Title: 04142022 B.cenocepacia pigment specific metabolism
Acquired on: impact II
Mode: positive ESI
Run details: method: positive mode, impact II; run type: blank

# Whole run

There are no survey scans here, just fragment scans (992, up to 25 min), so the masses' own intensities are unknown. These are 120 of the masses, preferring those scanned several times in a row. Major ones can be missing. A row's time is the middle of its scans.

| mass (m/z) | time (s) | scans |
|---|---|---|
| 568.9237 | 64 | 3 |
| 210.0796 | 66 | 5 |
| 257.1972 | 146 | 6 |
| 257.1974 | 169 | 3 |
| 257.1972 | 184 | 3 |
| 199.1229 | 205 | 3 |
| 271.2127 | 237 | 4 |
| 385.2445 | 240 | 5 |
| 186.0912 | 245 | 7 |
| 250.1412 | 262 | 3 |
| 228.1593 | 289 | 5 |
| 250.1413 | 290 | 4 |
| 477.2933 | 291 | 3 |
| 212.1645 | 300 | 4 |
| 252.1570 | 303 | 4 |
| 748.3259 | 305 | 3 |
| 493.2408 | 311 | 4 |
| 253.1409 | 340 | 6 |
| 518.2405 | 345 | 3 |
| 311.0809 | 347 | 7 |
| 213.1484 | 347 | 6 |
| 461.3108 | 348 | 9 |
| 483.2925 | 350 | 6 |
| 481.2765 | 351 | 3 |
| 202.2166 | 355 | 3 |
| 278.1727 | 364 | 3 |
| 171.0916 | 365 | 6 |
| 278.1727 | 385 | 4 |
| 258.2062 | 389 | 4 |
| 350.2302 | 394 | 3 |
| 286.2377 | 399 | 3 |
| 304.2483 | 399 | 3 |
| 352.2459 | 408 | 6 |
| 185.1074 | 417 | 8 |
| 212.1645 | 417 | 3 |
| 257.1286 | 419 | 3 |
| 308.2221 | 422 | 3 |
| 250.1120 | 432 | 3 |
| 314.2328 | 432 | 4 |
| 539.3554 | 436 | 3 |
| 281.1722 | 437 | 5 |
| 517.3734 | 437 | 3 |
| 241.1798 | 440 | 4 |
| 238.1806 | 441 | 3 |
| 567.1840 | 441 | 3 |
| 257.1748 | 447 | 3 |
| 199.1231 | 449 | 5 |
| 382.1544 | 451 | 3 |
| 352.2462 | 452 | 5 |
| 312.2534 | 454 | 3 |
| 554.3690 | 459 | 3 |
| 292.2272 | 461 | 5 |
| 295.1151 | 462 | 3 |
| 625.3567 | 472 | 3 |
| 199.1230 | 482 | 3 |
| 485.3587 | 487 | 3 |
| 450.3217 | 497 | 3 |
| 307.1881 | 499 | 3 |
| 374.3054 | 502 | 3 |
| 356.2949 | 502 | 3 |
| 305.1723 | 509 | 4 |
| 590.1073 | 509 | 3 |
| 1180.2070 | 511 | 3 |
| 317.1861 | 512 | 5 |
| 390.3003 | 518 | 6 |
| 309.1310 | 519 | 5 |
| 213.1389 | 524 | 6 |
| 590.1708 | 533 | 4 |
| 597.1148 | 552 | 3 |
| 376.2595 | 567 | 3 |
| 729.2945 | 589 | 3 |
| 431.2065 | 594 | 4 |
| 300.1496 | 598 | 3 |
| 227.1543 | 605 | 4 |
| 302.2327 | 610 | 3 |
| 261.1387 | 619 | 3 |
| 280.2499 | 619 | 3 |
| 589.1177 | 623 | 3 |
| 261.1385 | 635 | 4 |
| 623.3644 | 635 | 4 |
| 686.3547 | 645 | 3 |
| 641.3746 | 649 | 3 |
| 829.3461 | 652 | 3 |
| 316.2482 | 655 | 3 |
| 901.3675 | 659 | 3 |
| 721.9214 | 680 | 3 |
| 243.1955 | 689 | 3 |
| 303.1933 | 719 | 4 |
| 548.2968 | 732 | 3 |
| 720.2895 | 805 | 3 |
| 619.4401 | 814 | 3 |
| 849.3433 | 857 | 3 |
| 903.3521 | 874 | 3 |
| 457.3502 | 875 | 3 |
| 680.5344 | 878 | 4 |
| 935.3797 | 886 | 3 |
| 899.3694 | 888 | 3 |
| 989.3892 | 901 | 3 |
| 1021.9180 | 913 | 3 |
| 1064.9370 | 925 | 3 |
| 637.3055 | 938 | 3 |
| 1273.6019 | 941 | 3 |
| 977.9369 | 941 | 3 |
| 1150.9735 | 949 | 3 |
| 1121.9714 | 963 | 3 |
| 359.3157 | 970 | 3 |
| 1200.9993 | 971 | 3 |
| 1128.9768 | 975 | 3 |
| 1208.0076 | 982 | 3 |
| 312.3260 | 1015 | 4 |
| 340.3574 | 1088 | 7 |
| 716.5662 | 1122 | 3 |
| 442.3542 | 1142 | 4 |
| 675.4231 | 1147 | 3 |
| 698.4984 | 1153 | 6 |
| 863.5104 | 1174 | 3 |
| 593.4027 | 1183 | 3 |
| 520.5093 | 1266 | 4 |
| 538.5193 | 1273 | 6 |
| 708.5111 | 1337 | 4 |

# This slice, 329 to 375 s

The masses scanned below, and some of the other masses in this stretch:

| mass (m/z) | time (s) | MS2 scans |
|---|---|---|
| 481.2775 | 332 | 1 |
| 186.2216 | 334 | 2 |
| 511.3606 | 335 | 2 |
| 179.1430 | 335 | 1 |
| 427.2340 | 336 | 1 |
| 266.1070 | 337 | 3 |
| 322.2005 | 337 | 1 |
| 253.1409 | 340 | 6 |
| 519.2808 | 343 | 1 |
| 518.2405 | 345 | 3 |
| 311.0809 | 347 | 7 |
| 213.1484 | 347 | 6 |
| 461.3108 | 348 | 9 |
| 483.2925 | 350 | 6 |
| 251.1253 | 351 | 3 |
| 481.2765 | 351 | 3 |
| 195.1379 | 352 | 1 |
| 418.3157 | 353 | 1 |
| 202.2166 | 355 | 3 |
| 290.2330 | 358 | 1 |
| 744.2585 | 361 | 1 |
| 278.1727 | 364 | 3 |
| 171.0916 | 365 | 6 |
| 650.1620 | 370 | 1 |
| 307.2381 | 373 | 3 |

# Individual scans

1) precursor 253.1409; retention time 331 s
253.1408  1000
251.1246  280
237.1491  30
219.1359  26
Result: Ion formula probably C12H22NaO4+.

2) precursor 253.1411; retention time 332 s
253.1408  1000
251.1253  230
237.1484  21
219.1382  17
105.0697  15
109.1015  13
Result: Ion formula probably C12H22NaO4+.

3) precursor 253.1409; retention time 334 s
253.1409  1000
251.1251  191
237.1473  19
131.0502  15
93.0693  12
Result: Ion formula probably C12H22NaO4+. This scan alone may not settle the call.

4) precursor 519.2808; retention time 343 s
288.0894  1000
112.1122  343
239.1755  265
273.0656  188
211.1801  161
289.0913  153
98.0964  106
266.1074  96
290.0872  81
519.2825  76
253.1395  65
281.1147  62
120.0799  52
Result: Small ions: 112.1122 C7H14N+, 98.0964 C6H12N+.

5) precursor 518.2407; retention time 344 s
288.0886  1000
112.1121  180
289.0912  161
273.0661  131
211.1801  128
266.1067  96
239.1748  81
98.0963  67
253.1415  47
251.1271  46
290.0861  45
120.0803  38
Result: Small ions: 112.1121 C7H14N+, 98.0963 C6H12N+.

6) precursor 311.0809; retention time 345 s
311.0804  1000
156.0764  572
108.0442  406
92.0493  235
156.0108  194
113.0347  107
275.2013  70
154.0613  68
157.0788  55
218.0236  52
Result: [M+H]+ of C12H14N4O4S, probably Sulfadimethoxine, COc1cc(NS(=O)(=O)c2ccc(N)cc2)nc(OC)n1. Likely class: Benzene and substituted derivatives.
Fragment ions:
  92.0493: C6H6N+ (*c1ccc(N)cc1)
  108.0442: C6H6NO+
  113.0347: C4H5N2O2+
  154.0613: C6H8N3O2+ (*Nc1cc(OC)nc(OC)n1)
  156.0108: C6H6NO2S+ (*S(=O)(=O)c1ccc(N)cc1)
  156.0764: C6H10N3O2+ (*Nc1cc(OC)nc(OC)n1)
  311.0804: C12H15N4O4S+ precursor
Possible structures for C12H14N4O4S [M+H]+ (probability):
  Sulfadimethoxine, COc1cc(NS(=O)(=O)c2ccc(N)cc2)nc(OC)n1 (0.76)
  sulphamoprine, COc1cc(OC)nc(NS(=O)(=O)c2ccc(N)cc2)n1 (0.09)
  Sulfadoxine, COc1ncnc(NS(=O)(=O)c2ccc(N)cc2)c1OC (0.05)
  not listed (0.10)

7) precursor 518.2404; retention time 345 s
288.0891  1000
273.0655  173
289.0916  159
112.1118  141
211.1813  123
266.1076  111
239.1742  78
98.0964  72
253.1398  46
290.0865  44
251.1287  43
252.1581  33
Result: Small ions: 112.1118 C7H14N+, 98.0964 C6H12N+.

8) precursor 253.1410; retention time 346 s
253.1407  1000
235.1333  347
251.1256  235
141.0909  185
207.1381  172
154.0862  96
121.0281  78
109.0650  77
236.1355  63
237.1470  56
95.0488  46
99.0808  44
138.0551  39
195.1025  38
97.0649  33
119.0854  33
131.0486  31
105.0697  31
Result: Composition C12H22NaO4+; not identified further. This scan alone may not settle the call.

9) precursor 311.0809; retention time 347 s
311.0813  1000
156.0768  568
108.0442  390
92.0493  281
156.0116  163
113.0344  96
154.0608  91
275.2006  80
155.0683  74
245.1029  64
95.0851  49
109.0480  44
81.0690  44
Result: [M+H]+ of C12H14N4O4S, probably Sulfadimethoxine, COc1cc(NS(=O)(=O)c2ccc(N)cc2)nc(OC)n1. Likely class: Benzene and substituted derivatives.
Fragment ions:
  81.0690: C6H9+
  92.0493: C6H6N+ (*c1ccc(N)cc1)
  95.0851: C7H11+
  108.0442: C6H6NO+
  113.0344: C4H5N2O2+
  154.0608: C6H8N3O2+ (*Nc1cc(OC)nc(OC)n1)
  155.0683: C6H9N3O2+•
  156.0116: C6H6NO2S+ (*S(=O)(=O)c1ccc(N)cc1)
  156.0768: C6H10N3O2+ (*Nc1cc(OC)nc(OC)n1)
  245.1029: C12H13N4O2+ loss of H2O2S
  311.0813: C12H15N4O4S+ precursor
Possible structures for C12H14N4O4S [M+H]+ (probability):
  Sulfadimethoxine, COc1cc(NS(=O)(=O)c2ccc(N)cc2)nc(OC)n1 (0.76)
  sulphamoprine, COc1cc(OC)nc(NS(=O)(=O)c2ccc(N)cc2)n1 (0.09)
  Sulfadoxine, COc1ncnc(NS(=O)(=O)c2ccc(N)cc2)c1OC (0.05)
  not listed (0.10)

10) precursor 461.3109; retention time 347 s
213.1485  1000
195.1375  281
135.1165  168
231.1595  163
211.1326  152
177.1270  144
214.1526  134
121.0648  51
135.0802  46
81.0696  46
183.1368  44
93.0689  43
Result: Composition C24H45O8+; not identified further.
Fragment ions:
  81.0696: C6H9+
  93.0689: C7H9+
  121.0648: C8H9O+
  135.0802: C9H11O+
  135.1165: C10H15+
  177.1270: C12H17O+
  183.1368: C11H19O2+
  195.1375: C12H19O2+
  211.1326: C12H19O3+
  213.1485: C12H21O3+
  231.1595: C12H23O4+

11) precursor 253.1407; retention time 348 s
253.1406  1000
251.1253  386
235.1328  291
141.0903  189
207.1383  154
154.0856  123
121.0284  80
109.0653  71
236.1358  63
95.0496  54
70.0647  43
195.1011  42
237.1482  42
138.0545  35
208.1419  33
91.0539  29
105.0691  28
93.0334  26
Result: Small ions: 141.0903 C8H13O2+, 70.0647 C4H8N+.

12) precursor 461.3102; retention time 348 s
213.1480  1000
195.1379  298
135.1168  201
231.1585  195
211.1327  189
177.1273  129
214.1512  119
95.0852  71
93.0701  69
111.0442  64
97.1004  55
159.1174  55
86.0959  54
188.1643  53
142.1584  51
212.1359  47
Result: Composition C24H45O8+; not identified further.
Fragment ions:
  93.0701: C7H9+
  95.0852: C7H11+
  97.1004: C7H13+
  111.0442: C6H7O2+
  135.1168: C10H15+
  159.1174: C12H15+
  177.1273: C12H17O+
  195.1379: C12H19O2+
  211.1327: C12H19O3+
  213.1480: C12H21O3+
  231.1585: C12H23O4+

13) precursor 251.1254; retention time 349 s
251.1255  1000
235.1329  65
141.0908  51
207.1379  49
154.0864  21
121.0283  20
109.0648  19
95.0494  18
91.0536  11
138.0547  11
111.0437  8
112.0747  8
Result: Ion formula probably C12H20NaO4+. This ion alone may not settle the call.

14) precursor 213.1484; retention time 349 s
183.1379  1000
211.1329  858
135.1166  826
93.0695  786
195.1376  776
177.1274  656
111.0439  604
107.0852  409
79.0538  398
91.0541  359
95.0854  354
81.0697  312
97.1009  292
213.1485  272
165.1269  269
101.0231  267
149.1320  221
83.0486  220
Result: Composition C12H21O3+; not identified further.
Fragment ions:
  79.0538: C6H7+
  81.0697: C6H9+
  83.0486: C5H7O+
  91.0541: C7H7+
  93.0695: C7H9+
  95.0854: C7H11+
  97.1009: C7H13+
  101.0231: C4H5O3+
  107.0852: C8H11+
  111.0439: C6H7O2+
  135.1166: C10H15+ loss of C2H6O3
  149.1320: C11H17+ loss of CH2O2 + H2O
  165.1269: C11H17O+ loss of CH4O2
  177.1274: C12H17O+ loss of 2 H2O
  183.1379: C11H19O2+ loss of CH2O
  195.1376: C12H19O2+ loss of H2O
  213.1485: C12H21O3+ precursor

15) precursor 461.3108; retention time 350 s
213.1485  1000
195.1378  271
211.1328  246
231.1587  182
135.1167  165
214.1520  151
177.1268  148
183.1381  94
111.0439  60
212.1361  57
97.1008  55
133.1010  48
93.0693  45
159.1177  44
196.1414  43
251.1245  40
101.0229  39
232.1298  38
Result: Composition C24H45O8+; not identified further.
Fragment ions:
  93.0693: C7H9+
  97.1008: C7H13+
  111.0439: C6H7O2+
  133.1010: C10H13+
  135.1167: C10H15+
  177.1268: C12H17O+
  183.1381: C11H19O2+
  195.1378: C12H19O2+
  211.1328: C12H19O3+
  213.1485: C12H21O3+
  231.1587: C12H23O4+

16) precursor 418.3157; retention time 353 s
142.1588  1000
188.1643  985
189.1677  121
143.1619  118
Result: Candidate ion formulas, none certain: C22H44NO6+ 0.43. Small ions: 142.1588 C9H20N+.

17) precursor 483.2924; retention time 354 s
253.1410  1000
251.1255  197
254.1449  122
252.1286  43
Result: Composition C24H44NaO8+; not identified further.
Fragment ions:
  251.1255: C12H20NaO4+
  253.1410: C12H22NaO4+

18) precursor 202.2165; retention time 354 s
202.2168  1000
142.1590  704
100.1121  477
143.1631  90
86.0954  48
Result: C12H28NO+; most likely C12H27NO as [M+H]+. No structure assigned. Likely class: Organonitrogen compounds.
Fragment ions:
  86.0954: C5H12N+
  100.1121: C6H14N+
  142.1590: C9H20N+ loss of C3H8O
  202.2168: C12H28NO+ precursor
Possible structures for C12H27NO [M+H]+ (probability):
  4-(dibutylamino)butan-2-ol, CCCCN(CCCC)CCC(C)O (in silico) (0.11)
  not listed (0.89)

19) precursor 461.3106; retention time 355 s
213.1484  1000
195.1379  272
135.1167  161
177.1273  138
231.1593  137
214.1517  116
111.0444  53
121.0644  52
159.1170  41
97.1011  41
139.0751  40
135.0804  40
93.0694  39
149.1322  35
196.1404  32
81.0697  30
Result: Composition C24H45O8+; not identified further.
Fragment ions:
  97.1011: C7H13+
  111.0444: C6H7O2+
  121.0644: C8H9O+
  135.1167: C10H15+
  139.0751: C8H11O2+
  159.1170: C12H15+
  177.1273: C12H17O+
  195.1379: C12H19O2+
  213.1484: C12H21O3+
  231.1593: C12H23O4+

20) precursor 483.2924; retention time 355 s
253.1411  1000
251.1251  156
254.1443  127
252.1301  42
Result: Composition C24H44NaO8+; not identified further.
Fragment ions:
  251.1251: C12H20NaO4+
  253.1411: C12H22NaO4+

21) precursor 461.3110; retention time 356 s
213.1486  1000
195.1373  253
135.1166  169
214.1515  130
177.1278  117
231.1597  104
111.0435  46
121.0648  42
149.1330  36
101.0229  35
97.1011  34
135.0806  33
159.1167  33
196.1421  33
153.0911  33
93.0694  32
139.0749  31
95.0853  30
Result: Composition C24H45O8+; not identified further.
Fragment ions:
  111.0435: C6H7O2+
  121.0648: C8H9O+
  135.1166: C10H15+
  177.1278: C12H17O+
  195.1373: C12H19O2+
  213.1486: C12H21O3+

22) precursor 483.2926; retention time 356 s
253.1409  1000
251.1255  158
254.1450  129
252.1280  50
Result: Composition C24H44NaO8+; not identified further.
Fragment ions:
  251.1255: C12H20NaO4+
  253.1409: C12H22NaO4+

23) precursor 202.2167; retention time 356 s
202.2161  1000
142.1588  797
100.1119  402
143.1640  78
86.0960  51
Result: C12H28NO+; most likely C12H27NO as [M+H]+. No structure assigned. Likely class: Organonitrogen compounds.
Fragment ions:
  86.0960: C5H12N+
  100.1119: C6H14N+
  142.1588: C9H20N+ loss of C3H8O
  202.2161: C12H28NO+ precursor
Possible structures for C12H27NO [M+H]+ (probability):
  4-(dibutylamino)butan-2-ol, CCCCN(CCCC)CCC(C)O (in silico) (0.11)
  not listed (0.89)

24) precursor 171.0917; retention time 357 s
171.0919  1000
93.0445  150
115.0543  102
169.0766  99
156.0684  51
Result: C11H11N2+; most likely C11H10N2 as [M+H]+. No structure assigned.
Fragment ions:
  93.0445: C5H5N2+ loss of C6H6
  115.0543: C9H7+ loss of C2H4N2
  156.0684: C10H8N2+•
  171.0919: C11H11N2+ precursor
Possible structures for C11H10N2 [M+H]+ (probability):
  6-Phenylpyrid-3-ylamine, Nc1ccc(-c2ccccc2)nc1 (0.07)
  2-(1-phenylethenyl)-1H-imidazole, C=C(c1ccccc1)c1ncc[nH]1 (0.05)
  4-methyl-3-phenylpyridazine, Cc1ccnnc1-c1ccccc1 (0.03)
  not listed (0.85)

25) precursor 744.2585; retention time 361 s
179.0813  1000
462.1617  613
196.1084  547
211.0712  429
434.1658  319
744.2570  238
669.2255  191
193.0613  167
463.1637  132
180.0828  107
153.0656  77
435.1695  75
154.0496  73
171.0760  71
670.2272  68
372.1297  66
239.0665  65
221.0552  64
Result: Precursor loses C2H5NO2 to 669.2255. Small ions: 171.0760 C7H11N2O3+, 154.0496 C7H8NO3+, 153.0656 C7H9N2O2+.

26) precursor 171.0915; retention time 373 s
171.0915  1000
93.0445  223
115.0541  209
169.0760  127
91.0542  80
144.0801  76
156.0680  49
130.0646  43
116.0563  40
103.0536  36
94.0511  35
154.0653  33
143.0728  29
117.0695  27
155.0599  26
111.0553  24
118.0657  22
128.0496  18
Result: [M+H]+ of C11H10N2, probably 2-benzylpyrazine, c1ccc(Cc2cnccn2)cc1. Likely class: Diazines.
Fragment ions:
  91.0542: C7H7+ benzyl/tropylium
  93.0445: C5H5N2+ (*Cc1cnccn1)
  103.0536: C8H7+ loss of C3H4N2
  115.0541: C9H7+ loss of C2H4N2
  117.0695: C9H9+ loss of C2H2N2
  118.0657: C8H8N+ loss of C3H3N
  128.0496: C9H6N+ loss of C2H5N
  130.0646: C9H8N+ loss of C2H3N
  143.0728: C10H9N+•
  144.0801: C10H10N+ loss of HCN
  154.0653: C11H8N+ loss of NH3
  155.0599: C10H7N2+ loss of CH4
  156.0680: C10H8N2+•
  171.0915: C11H11N2+ precursor
Possible structures for C11H10N2 [M+H]+ (probability):
  2-benzylpyrazine, c1ccc(Cc2cnccn2)cc1 (0.74)
  not listed (0.26)

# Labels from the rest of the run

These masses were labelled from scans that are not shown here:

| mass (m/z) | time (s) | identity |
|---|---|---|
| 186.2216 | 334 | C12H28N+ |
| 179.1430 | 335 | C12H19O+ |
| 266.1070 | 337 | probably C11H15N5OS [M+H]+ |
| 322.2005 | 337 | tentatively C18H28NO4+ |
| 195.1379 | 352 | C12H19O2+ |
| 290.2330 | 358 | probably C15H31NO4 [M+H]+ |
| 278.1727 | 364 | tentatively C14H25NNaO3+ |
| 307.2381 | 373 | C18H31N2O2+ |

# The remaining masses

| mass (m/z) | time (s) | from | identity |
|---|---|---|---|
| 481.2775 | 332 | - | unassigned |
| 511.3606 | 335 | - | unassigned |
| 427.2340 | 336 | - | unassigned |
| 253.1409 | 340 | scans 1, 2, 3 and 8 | tentatively C12H22NaO4+ |
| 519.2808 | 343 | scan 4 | unassigned |
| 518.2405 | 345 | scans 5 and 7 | unassigned |
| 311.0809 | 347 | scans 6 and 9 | likely Sulfadimethoxine, C12H14N4O4S [M+H]+, often an added standard |
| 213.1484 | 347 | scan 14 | C12H21O3+ |
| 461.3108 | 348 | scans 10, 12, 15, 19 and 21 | C24H45O8+ |
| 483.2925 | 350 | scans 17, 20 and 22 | C24H44NaO8+ |
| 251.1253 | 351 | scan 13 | tentatively C12H20NaO4+ |
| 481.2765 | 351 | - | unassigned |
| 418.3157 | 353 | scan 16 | unassigned |
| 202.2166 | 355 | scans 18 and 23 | probably C12H27NO [M+H]+ |
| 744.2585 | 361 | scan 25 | unassigned |
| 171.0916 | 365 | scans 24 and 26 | likely 2-benzylpyrazine, C11H10N2 [M+H]+ |
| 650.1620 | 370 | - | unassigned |